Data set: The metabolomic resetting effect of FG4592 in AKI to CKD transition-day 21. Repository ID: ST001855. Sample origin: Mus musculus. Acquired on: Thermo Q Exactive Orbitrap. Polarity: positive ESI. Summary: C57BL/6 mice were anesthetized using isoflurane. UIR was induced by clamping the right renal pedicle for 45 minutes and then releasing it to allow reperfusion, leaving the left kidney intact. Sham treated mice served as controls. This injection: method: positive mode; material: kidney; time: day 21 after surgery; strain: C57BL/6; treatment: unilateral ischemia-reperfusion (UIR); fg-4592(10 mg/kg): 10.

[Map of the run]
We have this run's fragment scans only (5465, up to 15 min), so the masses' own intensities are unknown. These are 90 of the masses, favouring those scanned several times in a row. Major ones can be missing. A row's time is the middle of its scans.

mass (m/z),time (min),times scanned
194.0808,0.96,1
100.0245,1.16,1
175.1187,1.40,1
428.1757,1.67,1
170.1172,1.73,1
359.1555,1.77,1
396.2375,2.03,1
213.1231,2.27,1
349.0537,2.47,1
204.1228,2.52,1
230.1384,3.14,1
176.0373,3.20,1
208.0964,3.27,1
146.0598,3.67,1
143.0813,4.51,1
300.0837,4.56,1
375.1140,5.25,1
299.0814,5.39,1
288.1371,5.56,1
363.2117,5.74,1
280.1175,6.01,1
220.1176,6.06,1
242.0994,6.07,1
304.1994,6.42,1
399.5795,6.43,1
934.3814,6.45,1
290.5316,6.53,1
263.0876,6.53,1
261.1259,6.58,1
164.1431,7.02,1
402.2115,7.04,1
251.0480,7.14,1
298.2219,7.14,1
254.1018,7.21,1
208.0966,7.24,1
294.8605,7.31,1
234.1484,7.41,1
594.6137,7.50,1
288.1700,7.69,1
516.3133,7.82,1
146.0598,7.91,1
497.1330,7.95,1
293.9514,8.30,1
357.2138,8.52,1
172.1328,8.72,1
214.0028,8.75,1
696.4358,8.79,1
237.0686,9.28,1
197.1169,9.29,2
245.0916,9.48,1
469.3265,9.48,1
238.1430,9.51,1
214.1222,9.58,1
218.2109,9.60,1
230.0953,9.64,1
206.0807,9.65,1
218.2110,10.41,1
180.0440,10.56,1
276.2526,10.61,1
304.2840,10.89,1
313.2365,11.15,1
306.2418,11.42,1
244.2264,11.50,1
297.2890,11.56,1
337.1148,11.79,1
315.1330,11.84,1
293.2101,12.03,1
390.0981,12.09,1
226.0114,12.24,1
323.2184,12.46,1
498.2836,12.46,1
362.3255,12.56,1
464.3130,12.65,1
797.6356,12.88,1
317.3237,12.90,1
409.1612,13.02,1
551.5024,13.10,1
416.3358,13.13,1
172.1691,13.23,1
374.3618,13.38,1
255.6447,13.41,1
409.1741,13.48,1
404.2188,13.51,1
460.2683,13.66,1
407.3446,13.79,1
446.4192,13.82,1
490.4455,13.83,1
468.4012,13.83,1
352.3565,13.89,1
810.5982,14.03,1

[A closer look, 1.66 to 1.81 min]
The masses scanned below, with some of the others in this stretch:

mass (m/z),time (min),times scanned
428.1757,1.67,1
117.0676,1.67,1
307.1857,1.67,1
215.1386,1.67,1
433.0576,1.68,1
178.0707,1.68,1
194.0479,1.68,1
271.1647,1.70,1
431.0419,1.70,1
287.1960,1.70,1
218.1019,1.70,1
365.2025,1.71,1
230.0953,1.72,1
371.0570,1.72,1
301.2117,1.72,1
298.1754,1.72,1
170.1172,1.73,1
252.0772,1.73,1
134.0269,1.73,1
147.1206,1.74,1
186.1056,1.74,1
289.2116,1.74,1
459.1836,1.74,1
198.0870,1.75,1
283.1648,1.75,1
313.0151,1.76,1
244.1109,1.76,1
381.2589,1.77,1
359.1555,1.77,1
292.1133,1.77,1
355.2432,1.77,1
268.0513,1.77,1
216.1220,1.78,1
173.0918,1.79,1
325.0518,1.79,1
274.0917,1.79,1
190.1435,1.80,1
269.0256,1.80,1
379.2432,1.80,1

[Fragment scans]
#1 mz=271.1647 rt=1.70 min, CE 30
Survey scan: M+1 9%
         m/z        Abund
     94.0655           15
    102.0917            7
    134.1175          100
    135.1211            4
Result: Ion formula probably C13H23N2O4+. Estimated probability 0.58.

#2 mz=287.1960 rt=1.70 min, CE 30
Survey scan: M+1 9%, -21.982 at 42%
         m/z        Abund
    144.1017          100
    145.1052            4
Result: Composition C14H27N2O4+; not identified further. Estimated probability 0.92.

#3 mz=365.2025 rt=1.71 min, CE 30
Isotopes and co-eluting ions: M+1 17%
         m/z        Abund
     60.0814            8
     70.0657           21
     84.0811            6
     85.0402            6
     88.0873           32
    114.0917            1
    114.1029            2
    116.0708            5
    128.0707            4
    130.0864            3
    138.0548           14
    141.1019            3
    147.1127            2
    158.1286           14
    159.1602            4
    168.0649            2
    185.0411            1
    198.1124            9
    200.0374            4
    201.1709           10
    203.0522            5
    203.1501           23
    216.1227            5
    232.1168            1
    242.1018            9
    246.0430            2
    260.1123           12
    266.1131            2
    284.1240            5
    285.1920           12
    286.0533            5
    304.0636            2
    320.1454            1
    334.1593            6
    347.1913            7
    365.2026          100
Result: Formula C14H28N4O7 ([M+H]+), rings plus double bonds: 3. No structure assigned.

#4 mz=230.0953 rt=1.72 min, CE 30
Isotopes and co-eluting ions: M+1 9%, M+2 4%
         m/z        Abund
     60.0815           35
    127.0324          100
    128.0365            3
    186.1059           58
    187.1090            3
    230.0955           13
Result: Putatively Ergothioneine (C9H15N3O2S, [M+H]+): C[N+](C)(C)C(Cc1c[nH]c(=S)[nH]1)C(=O)[O-]

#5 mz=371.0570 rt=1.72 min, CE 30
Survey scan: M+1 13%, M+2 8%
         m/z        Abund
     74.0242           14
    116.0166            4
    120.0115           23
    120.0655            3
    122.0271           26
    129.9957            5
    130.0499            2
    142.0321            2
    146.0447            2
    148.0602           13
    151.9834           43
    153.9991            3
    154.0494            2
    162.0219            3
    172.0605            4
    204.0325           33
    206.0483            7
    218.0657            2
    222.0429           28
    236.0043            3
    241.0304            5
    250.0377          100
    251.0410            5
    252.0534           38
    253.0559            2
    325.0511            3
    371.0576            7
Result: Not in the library, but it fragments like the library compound (CC(NC(CSSCC(N)C(=O)O)C(=O)O)C(=O)O) offset by +58.0055 = +C2H2O2. Formula C11H18N2O8S2, [M+H]+. The link is tentative.

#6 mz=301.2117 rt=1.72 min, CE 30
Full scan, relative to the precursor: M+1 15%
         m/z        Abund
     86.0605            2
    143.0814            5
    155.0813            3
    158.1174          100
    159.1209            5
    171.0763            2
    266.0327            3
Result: Ion formula probably C15H29N2O4+. Estimated probability 0.51.

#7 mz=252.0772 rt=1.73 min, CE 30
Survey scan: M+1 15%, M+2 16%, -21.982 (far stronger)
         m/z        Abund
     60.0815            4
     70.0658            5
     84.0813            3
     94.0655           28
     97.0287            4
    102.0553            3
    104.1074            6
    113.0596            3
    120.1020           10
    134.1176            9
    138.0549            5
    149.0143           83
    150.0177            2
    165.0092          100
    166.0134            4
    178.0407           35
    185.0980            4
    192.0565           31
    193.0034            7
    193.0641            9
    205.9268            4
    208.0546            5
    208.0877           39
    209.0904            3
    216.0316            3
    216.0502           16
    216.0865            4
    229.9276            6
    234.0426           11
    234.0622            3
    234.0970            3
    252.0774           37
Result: Appears at about the same time as scan 4, and the two masses fit one molecule, C9H15N3O2S, as [M+H]+ there and [M+Na]+ here. So this ion is probably C9H15N3NaO2S+.

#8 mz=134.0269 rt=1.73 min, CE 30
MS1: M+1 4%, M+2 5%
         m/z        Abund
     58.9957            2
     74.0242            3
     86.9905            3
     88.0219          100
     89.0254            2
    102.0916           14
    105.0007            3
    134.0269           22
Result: [M+H]+ of Thiazolidine-4-carboxylic acid (C4H7NO2S); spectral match. O=C(O)C1CSCN1

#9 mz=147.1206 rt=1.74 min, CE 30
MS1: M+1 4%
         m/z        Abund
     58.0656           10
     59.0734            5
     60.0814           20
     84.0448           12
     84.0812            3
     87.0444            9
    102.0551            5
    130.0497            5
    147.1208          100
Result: Composition C7H16NO2+; not identified further. What was isolated is the M+1 isotope of that ion. Estimated probability 0.93.

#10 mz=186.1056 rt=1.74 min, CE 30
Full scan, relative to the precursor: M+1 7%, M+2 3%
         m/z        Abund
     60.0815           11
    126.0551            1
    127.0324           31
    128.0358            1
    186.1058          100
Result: Composition C8H16N3S+; not identified further. May be an in-source fragment. Estimated probability 1.00.

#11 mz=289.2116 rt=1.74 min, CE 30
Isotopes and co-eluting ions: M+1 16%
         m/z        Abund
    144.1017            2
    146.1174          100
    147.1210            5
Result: Composition C14H29N2O4+; not identified further. Estimated probability 0.98.

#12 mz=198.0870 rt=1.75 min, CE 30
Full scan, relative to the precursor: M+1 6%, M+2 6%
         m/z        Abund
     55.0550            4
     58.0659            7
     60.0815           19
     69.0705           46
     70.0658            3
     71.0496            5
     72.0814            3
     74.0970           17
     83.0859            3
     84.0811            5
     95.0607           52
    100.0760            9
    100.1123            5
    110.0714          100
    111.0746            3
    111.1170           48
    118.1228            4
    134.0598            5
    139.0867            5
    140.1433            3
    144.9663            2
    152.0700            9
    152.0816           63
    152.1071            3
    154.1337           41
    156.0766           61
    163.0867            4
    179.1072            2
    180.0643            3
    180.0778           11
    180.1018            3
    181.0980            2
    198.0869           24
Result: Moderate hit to N-Acetylhistidine, CC(O)=NC(Cc1cnc[nH]1)C(=O)O; C8H11N3O3 as [M+H]+. The formula is firmer than the structure.

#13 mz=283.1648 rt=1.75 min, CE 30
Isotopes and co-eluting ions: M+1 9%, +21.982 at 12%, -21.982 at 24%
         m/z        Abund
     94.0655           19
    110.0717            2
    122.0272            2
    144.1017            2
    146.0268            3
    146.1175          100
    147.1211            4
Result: Low-mass fragments fit 146.1175 C7H16NO2+, 94.0655 C6H8N+. Ranked ion formulas (unconfirmed): C14H23N2O4+ 0.88. Top candidate: [M+H]+ of C14H22N2O4. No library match.

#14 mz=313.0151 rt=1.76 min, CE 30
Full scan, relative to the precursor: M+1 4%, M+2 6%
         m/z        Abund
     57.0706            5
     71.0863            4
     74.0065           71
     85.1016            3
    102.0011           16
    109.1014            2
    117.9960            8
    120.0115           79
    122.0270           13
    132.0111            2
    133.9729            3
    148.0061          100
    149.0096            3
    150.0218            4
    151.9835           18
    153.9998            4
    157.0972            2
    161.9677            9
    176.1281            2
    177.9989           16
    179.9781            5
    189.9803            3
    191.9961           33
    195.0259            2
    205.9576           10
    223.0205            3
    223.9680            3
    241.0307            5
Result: C8H13N2O7S2+; most likely C8H12N2O7S2 as [M+H]+. No structure assigned. Estimated probability 0.99.
Structure candidates for C8H12N2O7S2 [M+H]+, most likely first:
NC(CSSCC(NC(=O)C(=O)O)C(=O)O)C(=O)O 0.46
NC(CSSCC(N)C(=O)OC(=O)O)C(=O)OC=O 0.05
none of these 0.49

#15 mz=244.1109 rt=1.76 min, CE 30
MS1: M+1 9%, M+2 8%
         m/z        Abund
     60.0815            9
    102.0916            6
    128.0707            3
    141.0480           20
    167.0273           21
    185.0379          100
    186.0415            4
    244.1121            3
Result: C10H18N3O2S+; most likely C10H18N3O2S as [M]+. No structure assigned. Estimated probability 0.85.
Structure candidates, most likely first:
C[N+](C)(C)CC(O)CC(=O)Nc1nccs1 as [M]+ (in silico) 0.15
S-methyl-ergothioneine, CSc1ncc(CC(C(=O)[O-])[N+](C)(C)C)[nH]1 as [M+H]+ 0.04
none of these 0.81

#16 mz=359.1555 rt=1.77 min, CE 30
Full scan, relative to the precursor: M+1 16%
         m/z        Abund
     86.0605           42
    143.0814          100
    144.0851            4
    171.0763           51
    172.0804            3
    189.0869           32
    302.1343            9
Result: C14H23N4O7+; most likely C14H22N4O7 as [M+H]+. No structure assigned. Estimated probability 1.00.
Structure candidates for C14H22N4O7 [M+H]+, most likely first:
NCC(=O)N1CC(O)CC1C(=O)N1CC(O)CC1C(=O)NCC(=O)O (in silico) 0.17
none of these 0.83

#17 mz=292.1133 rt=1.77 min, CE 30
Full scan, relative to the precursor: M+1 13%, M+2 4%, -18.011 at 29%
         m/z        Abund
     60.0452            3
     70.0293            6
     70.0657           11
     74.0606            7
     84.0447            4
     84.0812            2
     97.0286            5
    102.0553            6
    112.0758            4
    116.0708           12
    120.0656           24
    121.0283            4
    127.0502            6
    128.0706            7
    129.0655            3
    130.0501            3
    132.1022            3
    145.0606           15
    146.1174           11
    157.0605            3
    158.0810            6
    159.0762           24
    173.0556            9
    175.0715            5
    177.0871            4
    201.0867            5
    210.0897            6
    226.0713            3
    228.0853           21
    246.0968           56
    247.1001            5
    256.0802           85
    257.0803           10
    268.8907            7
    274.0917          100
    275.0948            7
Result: Composition C10H18N3O7+; not identified further. This scan alone may not settle the call.

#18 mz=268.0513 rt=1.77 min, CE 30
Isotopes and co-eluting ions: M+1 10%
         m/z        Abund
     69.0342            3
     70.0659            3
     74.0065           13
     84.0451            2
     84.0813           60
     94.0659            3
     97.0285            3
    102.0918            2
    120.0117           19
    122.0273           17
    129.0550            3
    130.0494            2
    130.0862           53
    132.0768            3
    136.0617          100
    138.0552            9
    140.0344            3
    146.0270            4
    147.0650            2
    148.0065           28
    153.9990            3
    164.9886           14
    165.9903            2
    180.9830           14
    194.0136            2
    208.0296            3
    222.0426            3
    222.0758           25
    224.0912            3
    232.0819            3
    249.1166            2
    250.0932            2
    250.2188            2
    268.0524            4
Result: Elutes with scan 4, and together they fit one molecule, C9H15N3O2S, as [M+H]+ there and [M+K]+ here. The ion is then C9H15KN3O2S+.

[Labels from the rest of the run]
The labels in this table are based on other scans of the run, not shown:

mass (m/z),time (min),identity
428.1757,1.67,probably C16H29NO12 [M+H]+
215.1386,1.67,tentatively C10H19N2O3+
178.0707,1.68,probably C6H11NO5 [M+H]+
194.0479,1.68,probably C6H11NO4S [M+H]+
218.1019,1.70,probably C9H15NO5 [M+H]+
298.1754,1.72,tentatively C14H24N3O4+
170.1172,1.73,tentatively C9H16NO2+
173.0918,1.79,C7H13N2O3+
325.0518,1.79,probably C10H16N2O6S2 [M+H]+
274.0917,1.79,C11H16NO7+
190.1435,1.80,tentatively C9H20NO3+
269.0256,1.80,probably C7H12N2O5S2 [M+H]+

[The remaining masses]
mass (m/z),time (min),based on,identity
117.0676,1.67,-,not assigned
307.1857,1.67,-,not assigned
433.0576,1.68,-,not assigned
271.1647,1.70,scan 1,tentatively C13H23N2O4+
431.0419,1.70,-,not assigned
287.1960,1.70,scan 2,C14H27N2O4+
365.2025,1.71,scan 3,probably C14H28N4O7 [M+H]+
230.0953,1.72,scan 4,"putatively Ergothioneine, C9H15N3O2S [M+H]+"
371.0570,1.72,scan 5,probably C11H18N2O8S2 [M+H]+
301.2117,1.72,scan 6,tentatively C15H29N2O4+
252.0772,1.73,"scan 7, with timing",probably [M+Na]+ of the molecule that gives 230.0953 (putatively Ergothioneine)
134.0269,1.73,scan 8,"putatively Thiazolidine-4-carboxylic acid, C4H7NO2S [M+H]+"
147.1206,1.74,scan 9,perhaps an isotope peak of C7H16NO2+
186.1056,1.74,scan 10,C8H16N3S+
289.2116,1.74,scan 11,C14H29N2O4+
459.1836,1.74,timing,probably [2M+H]+ of the molecule that gives 230.0953 (putatively Ergothioneine)
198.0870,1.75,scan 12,"tentatively N-Acetylhistidine or an isomer, C8H11N3O3 [M+H]+"
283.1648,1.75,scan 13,not assigned
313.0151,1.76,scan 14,probably C8H12N2O7S2 [M+H]+
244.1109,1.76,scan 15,probably C10H18N3O2S [M]+
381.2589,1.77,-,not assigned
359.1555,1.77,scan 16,probably C14H22N4O7 [M+H]+
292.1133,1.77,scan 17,probably C10H18N3O7+
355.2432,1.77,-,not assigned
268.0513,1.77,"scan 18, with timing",probably [M+K]+ of the molecule that gives 230.0953 (putatively Ergothioneine)
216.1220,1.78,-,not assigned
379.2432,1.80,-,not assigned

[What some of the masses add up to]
- At 1.72 min, 4 masses probably come from one molecule, putatively Ergothioneine (C9H15N3O2S): 230.0953 [M+H]+, 252.0772 [M+Na]+, 268.0513 [M+K]+ and 459.1836 [2M+H]+.